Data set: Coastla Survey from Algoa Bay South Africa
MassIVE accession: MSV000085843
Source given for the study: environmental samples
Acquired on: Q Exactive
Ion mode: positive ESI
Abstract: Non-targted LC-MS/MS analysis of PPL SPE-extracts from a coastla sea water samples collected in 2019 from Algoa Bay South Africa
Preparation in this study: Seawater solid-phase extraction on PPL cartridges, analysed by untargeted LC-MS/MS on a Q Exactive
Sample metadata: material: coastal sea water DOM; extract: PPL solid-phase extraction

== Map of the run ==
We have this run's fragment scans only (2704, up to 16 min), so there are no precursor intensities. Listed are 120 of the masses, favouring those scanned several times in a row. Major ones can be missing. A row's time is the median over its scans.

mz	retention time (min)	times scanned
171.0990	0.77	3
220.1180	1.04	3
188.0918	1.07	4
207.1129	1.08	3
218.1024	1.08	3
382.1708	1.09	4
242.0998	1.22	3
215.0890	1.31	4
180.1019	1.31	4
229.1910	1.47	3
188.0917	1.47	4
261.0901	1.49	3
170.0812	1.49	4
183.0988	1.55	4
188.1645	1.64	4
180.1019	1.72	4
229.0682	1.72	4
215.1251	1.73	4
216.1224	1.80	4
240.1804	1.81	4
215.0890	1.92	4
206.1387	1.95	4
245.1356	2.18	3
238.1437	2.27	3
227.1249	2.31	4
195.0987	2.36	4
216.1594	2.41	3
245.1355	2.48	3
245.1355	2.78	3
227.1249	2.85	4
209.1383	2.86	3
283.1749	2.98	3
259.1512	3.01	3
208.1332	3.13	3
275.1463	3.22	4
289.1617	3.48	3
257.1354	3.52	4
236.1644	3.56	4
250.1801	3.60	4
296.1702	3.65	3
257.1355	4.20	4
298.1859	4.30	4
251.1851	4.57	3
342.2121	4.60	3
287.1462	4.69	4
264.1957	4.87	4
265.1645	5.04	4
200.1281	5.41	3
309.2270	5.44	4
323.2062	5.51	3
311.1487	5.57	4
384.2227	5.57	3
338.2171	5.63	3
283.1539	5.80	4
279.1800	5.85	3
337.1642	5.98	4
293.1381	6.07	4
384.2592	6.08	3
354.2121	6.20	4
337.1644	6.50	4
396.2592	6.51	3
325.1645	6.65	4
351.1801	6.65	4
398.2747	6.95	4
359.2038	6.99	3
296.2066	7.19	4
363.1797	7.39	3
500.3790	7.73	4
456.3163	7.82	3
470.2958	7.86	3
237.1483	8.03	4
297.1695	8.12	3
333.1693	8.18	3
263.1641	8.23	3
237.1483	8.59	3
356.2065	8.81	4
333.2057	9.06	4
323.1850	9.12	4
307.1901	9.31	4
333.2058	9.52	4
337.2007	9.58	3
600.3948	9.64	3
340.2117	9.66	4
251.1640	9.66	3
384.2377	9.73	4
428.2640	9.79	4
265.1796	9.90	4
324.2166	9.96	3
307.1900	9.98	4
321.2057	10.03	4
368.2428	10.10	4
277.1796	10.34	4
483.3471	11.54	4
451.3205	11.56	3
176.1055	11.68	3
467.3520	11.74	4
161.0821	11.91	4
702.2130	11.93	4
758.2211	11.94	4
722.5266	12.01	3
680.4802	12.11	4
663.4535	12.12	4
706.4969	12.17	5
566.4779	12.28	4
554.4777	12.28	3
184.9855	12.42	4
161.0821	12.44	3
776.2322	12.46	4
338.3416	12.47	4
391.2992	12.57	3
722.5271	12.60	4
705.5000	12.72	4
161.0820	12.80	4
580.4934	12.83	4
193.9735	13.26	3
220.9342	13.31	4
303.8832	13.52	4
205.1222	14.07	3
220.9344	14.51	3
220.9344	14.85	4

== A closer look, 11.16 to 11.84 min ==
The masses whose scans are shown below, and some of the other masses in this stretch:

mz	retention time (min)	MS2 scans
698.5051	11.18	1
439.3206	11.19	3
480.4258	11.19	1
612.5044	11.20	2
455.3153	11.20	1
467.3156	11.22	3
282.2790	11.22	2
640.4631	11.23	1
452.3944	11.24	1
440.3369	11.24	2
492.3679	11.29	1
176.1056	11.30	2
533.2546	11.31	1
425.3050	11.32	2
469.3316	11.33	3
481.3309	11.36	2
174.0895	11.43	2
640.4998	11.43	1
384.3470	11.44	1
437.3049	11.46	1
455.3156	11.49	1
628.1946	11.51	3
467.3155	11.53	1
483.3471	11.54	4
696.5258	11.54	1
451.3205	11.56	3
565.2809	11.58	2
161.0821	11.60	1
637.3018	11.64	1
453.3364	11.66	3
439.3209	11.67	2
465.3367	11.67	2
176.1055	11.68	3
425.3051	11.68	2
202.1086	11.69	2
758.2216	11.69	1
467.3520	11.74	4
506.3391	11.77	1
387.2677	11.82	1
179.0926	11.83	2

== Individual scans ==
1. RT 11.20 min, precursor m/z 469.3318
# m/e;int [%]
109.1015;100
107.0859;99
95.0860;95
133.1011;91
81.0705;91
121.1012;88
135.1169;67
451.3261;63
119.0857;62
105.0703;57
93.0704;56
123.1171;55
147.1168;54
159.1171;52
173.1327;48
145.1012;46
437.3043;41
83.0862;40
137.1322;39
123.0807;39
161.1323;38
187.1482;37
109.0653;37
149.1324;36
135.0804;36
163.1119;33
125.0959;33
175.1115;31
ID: Best formula C30H44O4 as [M+H]+; not identified further.
Peak formulas, by exact mass: 81.0705 C6H9+; 83.0862 C6H11+; 93.0704 C7H9+; 95.0860 C7H11+; 105.0703 C8H9+; 107.0859 C8H11+; 109.0653 C7H9O+; 109.1015 C8H13+; 119.0857 C9H11+; 123.0807 C8H11O+; 123.1171 C9H15+; 125.0959 C8H13O+; 135.1169 C10H15+; 137.1322 C10H17+; 145.1012 C11H13+; 147.1168 C11H15+; 149.1324 C11H17+; 159.1171 C12H15+; 161.1323 C12H17+; 163.1119 C11H15O+; 173.1327 C13H17+; 175.1115 C12H15O+; 187.1482 C14H19+; 437.3043 C29H41O3+ loss of CH4O

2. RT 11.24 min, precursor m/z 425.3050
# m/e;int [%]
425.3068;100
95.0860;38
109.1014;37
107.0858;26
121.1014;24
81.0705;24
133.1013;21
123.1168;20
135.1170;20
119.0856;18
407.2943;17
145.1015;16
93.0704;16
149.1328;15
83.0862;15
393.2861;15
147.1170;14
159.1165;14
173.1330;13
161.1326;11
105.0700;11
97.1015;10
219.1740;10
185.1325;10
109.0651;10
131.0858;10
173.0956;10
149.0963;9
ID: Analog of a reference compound (COC(=O)C1(C)CCC2(C)CCC3(C)C(=C2C1)CC(=O)C1C2(C)CCC(=O)C(C)(C)C2CCC13C); mass difference -58.0419, -C3H6O. Likely C28H40O3, observed as [M+H]+. The link is tentative.
Peak formulas, by exact mass: 81.0705 C6H9+; 93.0704 C7H9+; 95.0860 C7H11+; 105.0700 C8H9+; 107.0858 C8H11+; 109.0651 C7H9O+; 109.1014 C8H13+; 119.0856 C9H11+; 123.1168 C9H15+; 131.0858 C10H11+; 135.1170 C10H15+; 145.1015 C11H13+; 147.1170 C11H15+; 149.0963 C10H13O+; 149.1328 C11H17+; 159.1165 C12H15+; 161.1326 C12H17+; 173.1330 C13H17+; 407.2943 C28H39O2+ loss of H2O; 425.3068 C28H41O3+ (precursor)

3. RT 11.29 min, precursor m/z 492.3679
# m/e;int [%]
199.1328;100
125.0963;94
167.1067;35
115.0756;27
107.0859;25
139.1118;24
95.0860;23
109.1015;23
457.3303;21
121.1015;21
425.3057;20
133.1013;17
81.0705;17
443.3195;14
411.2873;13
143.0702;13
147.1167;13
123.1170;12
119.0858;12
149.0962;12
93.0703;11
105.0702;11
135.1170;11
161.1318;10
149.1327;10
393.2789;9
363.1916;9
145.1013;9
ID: Ion C29H50NO5+, likely [M+NH4]+ of C29H46O5; structure open.
Peak formulas, by exact mass: 81.0705 C6H9+; 93.0703 C7H9+; 95.0860 C7H11+; 105.0702 C8H9+; 107.0859 C8H11+; 109.1015 C8H13+; 115.0756 C6H11O2+; 119.0858 C9H11+; 123.1170 C9H15+; 125.0963 C8H13O+; 135.1170 C10H15+; 139.1118 C9H15O+; 143.0702 C7H11O3+; 145.1013 C11H13+; 147.1167 C11H15+; 149.0962 C10H13O+; 149.1327 C11H17+; 161.1318 C12H17+; 167.1067 C10H15O2+; 199.1328 C11H19O3+; 393.2789 C27H37O2+; 425.3057 C28H41O3+; 457.3303 C29H45O4+ loss of H2O + NH3

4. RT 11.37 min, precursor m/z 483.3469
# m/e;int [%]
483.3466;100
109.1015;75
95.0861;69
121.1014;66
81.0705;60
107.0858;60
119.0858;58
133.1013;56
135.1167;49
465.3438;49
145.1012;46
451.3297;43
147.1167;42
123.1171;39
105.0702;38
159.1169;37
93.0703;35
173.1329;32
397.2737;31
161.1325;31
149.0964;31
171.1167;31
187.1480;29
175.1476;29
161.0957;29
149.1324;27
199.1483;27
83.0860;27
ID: Composition C31H47O4+; not identified further. Likely class: Prenol lipids.
Peak formulas, by exact mass: 81.0705 C6H9+; 83.0860 C6H11+; 93.0703 C7H9+; 95.0861 C7H11+; 105.0702 C8H9+; 107.0858 C8H11+; 109.1015 C8H13+; 119.0858 C9H11+; 123.1171 C9H15+; 135.1167 C10H15+; 145.1012 C11H13+; 147.1167 C11H15+; 149.0964 C10H13O+; 149.1324 C11H17+; 159.1169 C12H15+; 161.0957 C11H13O+; 161.1325 C12H17+; 171.1167 C13H15+; 173.1329 C13H17+; 175.1476 C13H19+; 187.1480 C14H19+; 199.1483 C15H19+; 397.2737 C26H37O3+ loss of C5H10O; 483.3466 C31H47O4+ (precursor)

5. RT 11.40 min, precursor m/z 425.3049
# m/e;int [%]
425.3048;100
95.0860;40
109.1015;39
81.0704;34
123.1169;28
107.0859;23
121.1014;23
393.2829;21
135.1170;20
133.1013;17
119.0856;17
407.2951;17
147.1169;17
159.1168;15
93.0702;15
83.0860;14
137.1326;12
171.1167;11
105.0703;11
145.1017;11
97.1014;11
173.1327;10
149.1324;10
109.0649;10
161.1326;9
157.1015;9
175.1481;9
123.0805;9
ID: Composition C28H41O3+; not identified further.
Peak formulas, by exact mass: 81.0704 C6H9+; 83.0860 C6H11+; 93.0702 C7H9+; 95.0860 C7H11+; 97.1014 C7H13+; 105.0703 C8H9+; 107.0859 C8H11+; 109.0649 C7H9O+; 109.1015 C8H13+; 119.0856 C9H11+; 123.0805 C8H11O+; 123.1169 C9H15+; 135.1170 C10H15+; 137.1326 C10H17+; 145.1017 C11H13+; 147.1169 C11H15+; 149.1324 C11H17+; 157.1015 C12H13+; 159.1168 C12H15+; 161.1326 C12H17+; 171.1167 C13H15+; 173.1327 C13H17+; 175.1481 C13H19+; 407.2951 C28H39O2+ loss of H2O; 425.3048 C28H41O3+ (precursor)

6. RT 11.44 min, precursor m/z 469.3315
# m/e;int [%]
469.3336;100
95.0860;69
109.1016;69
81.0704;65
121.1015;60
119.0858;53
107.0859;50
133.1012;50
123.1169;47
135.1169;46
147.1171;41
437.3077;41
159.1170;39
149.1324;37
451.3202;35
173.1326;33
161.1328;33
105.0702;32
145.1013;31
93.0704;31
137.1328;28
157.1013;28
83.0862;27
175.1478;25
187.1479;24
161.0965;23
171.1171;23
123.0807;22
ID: Composition C30H45O4+; not identified further. Likely class: Prenol lipids.
Peak formulas, by exact mass: 81.0704 C6H9+; 83.0862 C6H11+; 93.0704 C7H9+; 95.0860 C7H11+; 105.0702 C8H9+; 107.0859 C8H11+; 109.1016 C8H13+; 119.0858 C9H11+; 123.0807 C8H11O+; 123.1169 C9H15+; 135.1169 C10H15+; 137.1328 C10H17+; 145.1013 C11H13+; 147.1171 C11H15+; 149.1324 C11H17+; 157.1013 C12H13+; 159.1170 C12H15+; 161.0965 C11H13O+; 161.1328 C12H17+; 171.1171 C13H15+; 173.1326 C13H17+; 175.1478 C13H19+; 187.1479 C14H19+; 451.3202 C30H43O3+ loss of H2O; 469.3336 C30H45O4+ (precursor)

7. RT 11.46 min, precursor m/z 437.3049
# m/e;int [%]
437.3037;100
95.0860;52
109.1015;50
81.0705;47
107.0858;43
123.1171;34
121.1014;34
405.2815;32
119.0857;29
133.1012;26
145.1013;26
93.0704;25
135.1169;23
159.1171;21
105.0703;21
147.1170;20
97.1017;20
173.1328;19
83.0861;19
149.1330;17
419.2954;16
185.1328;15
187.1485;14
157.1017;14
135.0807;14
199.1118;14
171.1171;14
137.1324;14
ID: Composition C29H41O3+; not identified further.
Peak formulas, by exact mass: 81.0705 C6H9+; 83.0861 C6H11+; 93.0704 C7H9+; 95.0860 C7H11+; 97.1017 C7H13+; 105.0703 C8H9+; 107.0858 C8H11+; 109.1015 C8H13+; 119.0857 C9H11+; 123.1171 C9H15+; 135.1169 C10H15+; 137.1324 C10H17+; 145.1013 C11H13+; 147.1170 C11H15+; 149.1330 C11H17+; 157.1017 C12H13+; 159.1171 C12H15+; 171.1171 C13H15+; 173.1328 C13H17+; 185.1328 C14H17+; 187.1485 C14H19+; 199.1118 C14H15O+; 419.2954 C29H39O2+ loss of H2O; 437.3037 C29H41O3+ (precursor)

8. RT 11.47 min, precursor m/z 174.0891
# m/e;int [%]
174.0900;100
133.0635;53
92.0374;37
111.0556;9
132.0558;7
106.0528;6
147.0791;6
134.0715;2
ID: Precursor loses HCN to 147.0791. Low-mass fragments fit 132.0558 C7H6N3+, 111.0556 C5H7N2O+.

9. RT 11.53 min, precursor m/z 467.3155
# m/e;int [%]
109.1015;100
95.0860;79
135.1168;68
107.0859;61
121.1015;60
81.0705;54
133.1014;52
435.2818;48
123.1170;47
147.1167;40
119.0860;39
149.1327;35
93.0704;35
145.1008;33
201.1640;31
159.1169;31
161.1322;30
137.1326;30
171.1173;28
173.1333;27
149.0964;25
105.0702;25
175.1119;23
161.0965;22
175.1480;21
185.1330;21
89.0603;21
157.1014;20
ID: Composition C30H43O4+; not identified further.
Peak formulas, by exact mass: 81.0705 C6H9+; 93.0704 C7H9+; 95.0860 C7H11+; 105.0702 C8H9+; 107.0859 C8H11+; 109.1015 C8H13+; 119.0860 C9H11+; 123.1170 C9H15+; 135.1168 C10H15+; 137.1326 C10H17+; 145.1008 C11H13+; 147.1167 C11H15+; 149.0964 C10H13O+; 149.1327 C11H17+; 157.1014 C12H13+; 159.1169 C12H15+; 161.0965 C11H13O+; 161.1322 C12H17+; 171.1173 C13H15+; 173.1333 C13H17+; 175.1119 C12H15O+; 175.1480 C13H19+; 185.1330 C14H17+; 201.1640 C15H21+

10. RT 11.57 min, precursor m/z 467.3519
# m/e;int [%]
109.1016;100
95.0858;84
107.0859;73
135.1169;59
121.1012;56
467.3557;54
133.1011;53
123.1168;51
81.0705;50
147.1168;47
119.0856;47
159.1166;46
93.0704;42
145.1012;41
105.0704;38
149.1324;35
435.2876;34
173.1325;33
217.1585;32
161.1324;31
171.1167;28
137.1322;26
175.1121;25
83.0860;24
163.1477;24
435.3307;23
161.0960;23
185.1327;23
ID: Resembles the [M+H-H2O]+ spectrum of enoxolone (CC1(C(=O)O)CCC2(C)CCC3(C)C(=CC(=O)C4C5(C)CCC(O)C(C)(C)C5CCC43C)C2C1, m/z 453.3363); the precursor differs by +CH2. Ion formula C31H47O3+. Suggests one more CH2 (methylated form or homolog). Treat the relationship as a lead only.
Peak formulas, by exact mass: 81.0705 C6H9+; 83.0860 C6H11+; 93.0704 C7H9+; 95.0858 C7H11+; 105.0704 C8H9+; 107.0859 C8H11+; 109.1016 C8H13+; 119.0856 C9H11+; 123.1168 C9H15+; 135.1169 C10H15+; 137.1322 C10H17+; 145.1012 C11H13+; 147.1168 C11H15+; 149.1324 C11H17+; 159.1166 C12H15+; 161.0960 C11H13O+; 161.1324 C12H17+; 163.1477 C12H19+; 171.1167 C13H15+; 173.1325 C13H17+; 175.1121 C12H15O+; 185.1327 C14H17+; 217.1585 C15H21O+; 467.3557 C31H47O3+ (precursor)

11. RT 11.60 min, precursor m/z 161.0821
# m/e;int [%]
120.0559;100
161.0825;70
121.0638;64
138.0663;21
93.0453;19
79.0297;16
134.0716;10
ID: Composition C8H9N4+; not identified further.
Peak formulas, by exact mass: 79.0297 C4H3N2+ loss of C4H6N2; 93.0453 C5H5N2+ loss of C3H4N2; 120.0559 C6H6N3+ loss of C2H3N; 121.0638 C6H7N3+•; 134.0716 C7H8N3+ loss of HCN; 161.0825 C8H9N4+ (precursor)

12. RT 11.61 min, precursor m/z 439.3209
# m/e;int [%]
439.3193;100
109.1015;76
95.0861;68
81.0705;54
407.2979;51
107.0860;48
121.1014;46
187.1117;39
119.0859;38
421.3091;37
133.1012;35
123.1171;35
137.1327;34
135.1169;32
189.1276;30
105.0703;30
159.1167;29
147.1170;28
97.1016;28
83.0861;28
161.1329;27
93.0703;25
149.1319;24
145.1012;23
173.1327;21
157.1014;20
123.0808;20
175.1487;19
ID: Composition C29H43O3+; not identified further.
Peak formulas, by exact mass: 81.0705 C6H9+; 83.0861 C6H11+; 93.0703 C7H9+; 95.0861 C7H11+; 97.1016 C7H13+; 105.0703 C8H9+; 107.0860 C8H11+; 109.1015 C8H13+; 119.0859 C9H11+; 123.0808 C8H11O+; 123.1171 C9H15+; 135.1169 C10H15+; 137.1327 C10H17+; 145.1012 C11H13+; 147.1170 C11H15+; 149.1319 C11H17+; 157.1014 C12H13+; 159.1167 C12H15+; 161.1329 C12H17+; 173.1327 C13H17+; 175.1487 C13H19+; 187.1117 C13H15O+; 189.1276 C13H17O+; 421.3091 C29H41O2+ loss of H2O; 439.3193 C29H43O3+ (precursor)

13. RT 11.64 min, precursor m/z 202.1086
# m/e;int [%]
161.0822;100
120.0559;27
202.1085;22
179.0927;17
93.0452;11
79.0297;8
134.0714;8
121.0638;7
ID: Composition C10H12N5+; not identified further.
Peak formulas, by exact mass: 79.0297 C4H3N2+ loss of C6H9N3; 93.0452 C5H5N2+ loss of C5H7N3; 120.0559 C6H6N3+ loss of C4H6N2; 134.0714 C7H8N3+ loss of C3H4N2; 161.0822 C8H9N4+ loss of C2H3N; 202.1085 C10H12N5+ (precursor)

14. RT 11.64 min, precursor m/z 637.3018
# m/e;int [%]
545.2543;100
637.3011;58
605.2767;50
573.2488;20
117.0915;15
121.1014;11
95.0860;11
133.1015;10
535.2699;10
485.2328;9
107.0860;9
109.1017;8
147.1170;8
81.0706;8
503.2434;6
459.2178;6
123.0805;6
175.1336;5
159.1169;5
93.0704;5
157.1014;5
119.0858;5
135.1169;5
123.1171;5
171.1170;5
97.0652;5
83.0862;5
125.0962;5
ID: Ion C37H41N4O6+, likely [M+H]+ of C37H40N4O6; structure open.
Peak formulas, by exact mass: 81.0706 C6H9+; 83.0862 C6H11+; 93.0704 C7H9+; 95.0860 C7H11+; 97.0652 C6H9O+; 107.0860 C8H11+; 109.1017 C8H13+; 117.0915 C6H13O2+; 119.0858 C9H11+; 123.0805 C8H11O+; 123.1171 C9H15+; 125.0962 C8H13O+; 135.1169 C10H15+; 147.1170 C11H15+; 157.1014 C12H13+; 159.1169 C12H15+; 171.1170 C13H15+; 175.1336 C9H19O3+; 535.2699 C33H35N4O3+ loss of C4H6O3; 545.2543 C34H33N4O3+ loss of C3H8O3; 573.2488 C35H33N4O4+; 605.2767 C36H37N4O5+ loss of CH4O; 637.3011 C37H41N4O6+ (precursor)

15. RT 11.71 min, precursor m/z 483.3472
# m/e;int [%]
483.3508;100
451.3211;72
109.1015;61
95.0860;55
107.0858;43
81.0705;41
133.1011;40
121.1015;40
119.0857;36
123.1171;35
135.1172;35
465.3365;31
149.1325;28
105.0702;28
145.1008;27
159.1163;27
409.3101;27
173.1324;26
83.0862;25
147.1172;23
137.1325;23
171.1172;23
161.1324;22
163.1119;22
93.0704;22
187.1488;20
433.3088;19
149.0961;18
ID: Formula only (level 4): C31H46O4, [M+H]+.
Peak formulas, by exact mass: 81.0705 C6H9+; 83.0862 C6H11+; 93.0704 C7H9+; 95.0860 C7H11+; 105.0702 C8H9+; 107.0858 C8H11+; 109.1015 C8H13+; 119.0857 C9H11+; 123.1171 C9H15+; 135.1172 C10H15+; 137.1325 C10H17+; 145.1008 C11H13+; 147.1172 C11H15+; 149.0961 C10H13O+; 149.1325 C11H17+; 159.1163 C12H15+; 161.1324 C12H17+; 163.1119 C11H15O+; 171.1172 C13H15+; 173.1324 C13H17+; 187.1488 C14H19+; 409.3101 C28H41O2+ loss of C3H6O2; 451.3211 C30H43O3+ loss of CH4O; 465.3365 C31H45O3+ loss of H2O; 483.3508 C31H47O4+ (precursor)

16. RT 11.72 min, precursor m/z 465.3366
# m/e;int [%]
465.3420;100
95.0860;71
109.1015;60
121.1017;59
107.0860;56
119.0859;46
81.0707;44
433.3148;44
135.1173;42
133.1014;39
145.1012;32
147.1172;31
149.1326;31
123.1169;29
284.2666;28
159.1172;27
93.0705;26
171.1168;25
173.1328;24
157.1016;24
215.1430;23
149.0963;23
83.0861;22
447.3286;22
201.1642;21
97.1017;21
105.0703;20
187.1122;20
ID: Level 3: related to the [M+H-H2O]+ ion of enoxolone, CC1(C(=O)O)CCC2(C)CCC3(C)C(=CC(=O)C4C5(C)CCC(O)C(C)(C)C5CCC43C)C2C1, with +C (+12.0000 Da). Ion formula C31H45O3+. The link is tentative.
Peak formulas, by exact mass: 81.0707 C6H9+; 83.0861 C6H11+; 93.0705 C7H9+; 95.0860 C7H11+; 105.0703 C8H9+; 107.0860 C8H11+; 109.1015 C8H13+; 119.0859 C9H11+; 123.1169 C9H15+; 135.1173 C10H15+; 145.1012 C11H13+; 147.1172 C11H15+; 149.0963 C10H13O+; 149.1326 C11H17+; 157.1016 C12H13+; 159.1172 C12H15+; 171.1168 C13H15+; 173.1328 C13H17+; 187.1122 C13H15O+; 201.1642 C15H21+

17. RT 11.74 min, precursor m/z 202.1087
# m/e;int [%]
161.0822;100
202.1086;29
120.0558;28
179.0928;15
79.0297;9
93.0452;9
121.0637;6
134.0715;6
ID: Composition C10H12N5+; not identified further.
Peak formulas, by exact mass: 79.0297 C4H3N2+ loss of C6H9N3; 93.0452 C5H5N2+ loss of C5H7N3; 120.0558 C6H6N3+ loss of C4H6N2; 134.0715 C7H8N3+ loss of C3H4N2; 161.0822 C8H9N4+ loss of C2H3N; 202.1086 C10H12N5+ (precursor)

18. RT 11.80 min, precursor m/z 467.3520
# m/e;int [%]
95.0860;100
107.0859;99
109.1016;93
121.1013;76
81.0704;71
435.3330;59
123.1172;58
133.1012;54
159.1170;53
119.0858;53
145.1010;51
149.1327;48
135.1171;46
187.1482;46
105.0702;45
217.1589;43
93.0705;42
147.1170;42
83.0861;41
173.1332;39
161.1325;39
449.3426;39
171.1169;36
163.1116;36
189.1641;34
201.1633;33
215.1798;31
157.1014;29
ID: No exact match. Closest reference: enoxolone, CC1(C(=O)O)CCC2(C)CCC3(C)C(=CC(=O)C4C5(C)CCC(O)C(C)(C)C5CCC43C)C2C1 ([M+H-H2O]+ 453.3363), shifted by +14.0157 (+CH2). That gives C31H47O3+. Suggests one more CH2 (methylated form or homolog). The link is tentative.
Peak formulas, by exact mass: 81.0704 C6H9+; 83.0861 C6H11+; 93.0705 C7H9+; 95.0860 C7H11+; 105.0702 C8H9+; 107.0859 C8H11+; 109.1016 C8H13+; 119.0858 C9H11+; 123.1172 C9H15+; 135.1171 C10H15+; 145.1010 C11H13+; 147.1170 C11H15+; 149.1327 C11H17+; 157.1014 C12H13+; 159.1170 C12H15+; 161.1325 C12H17+; 163.1116 C11H15O+; 171.1169 C13H15+; 173.1332 C13H17+; 187.1482 C14H19+; 189.1641 C14H21+; 201.1633 C15H21+; 215.1798 C16H23+; 217.1589 C15H21O+; 449.3426 C31H45O2+ loss of H2O

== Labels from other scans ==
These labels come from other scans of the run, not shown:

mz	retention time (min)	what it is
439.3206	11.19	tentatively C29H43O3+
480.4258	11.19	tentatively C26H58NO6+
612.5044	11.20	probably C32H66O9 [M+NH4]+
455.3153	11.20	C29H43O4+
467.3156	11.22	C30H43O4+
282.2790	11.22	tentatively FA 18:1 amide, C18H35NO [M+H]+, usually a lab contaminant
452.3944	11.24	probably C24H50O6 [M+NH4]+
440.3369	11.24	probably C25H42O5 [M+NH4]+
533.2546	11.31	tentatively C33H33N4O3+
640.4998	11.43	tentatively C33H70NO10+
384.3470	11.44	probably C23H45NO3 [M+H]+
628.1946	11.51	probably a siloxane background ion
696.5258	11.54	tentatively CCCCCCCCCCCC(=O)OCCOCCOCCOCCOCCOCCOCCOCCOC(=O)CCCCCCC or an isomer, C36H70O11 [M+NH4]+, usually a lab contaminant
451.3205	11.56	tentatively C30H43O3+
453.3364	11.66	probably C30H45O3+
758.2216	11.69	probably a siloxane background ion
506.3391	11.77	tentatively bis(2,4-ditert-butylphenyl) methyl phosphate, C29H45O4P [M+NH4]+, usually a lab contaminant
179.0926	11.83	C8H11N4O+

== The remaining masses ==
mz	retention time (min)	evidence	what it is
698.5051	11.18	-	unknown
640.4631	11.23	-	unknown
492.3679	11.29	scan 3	probably C29H46O5 [M+NH4]+
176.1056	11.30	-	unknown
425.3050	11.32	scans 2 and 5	probably C28H40O3 [M+H]+
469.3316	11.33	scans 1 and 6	probably C30H44O4 [M+H]+
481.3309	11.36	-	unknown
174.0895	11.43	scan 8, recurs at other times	unknown (perhaps background, or a peak's tail)
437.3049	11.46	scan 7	C29H41O3+
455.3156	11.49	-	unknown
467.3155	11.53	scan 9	C30H43O4+
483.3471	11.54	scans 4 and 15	probably C31H46O4 [M+H]+
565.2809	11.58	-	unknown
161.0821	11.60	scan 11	C8H9N4+
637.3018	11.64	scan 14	probably C37H40N4O6 [M+H]+
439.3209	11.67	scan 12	C29H43O3+
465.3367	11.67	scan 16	C31H45O3+
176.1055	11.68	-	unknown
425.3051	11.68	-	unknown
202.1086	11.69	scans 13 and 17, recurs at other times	C10H12N5+ (perhaps background, or a peak's tail)
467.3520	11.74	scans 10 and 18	C31H47O3+
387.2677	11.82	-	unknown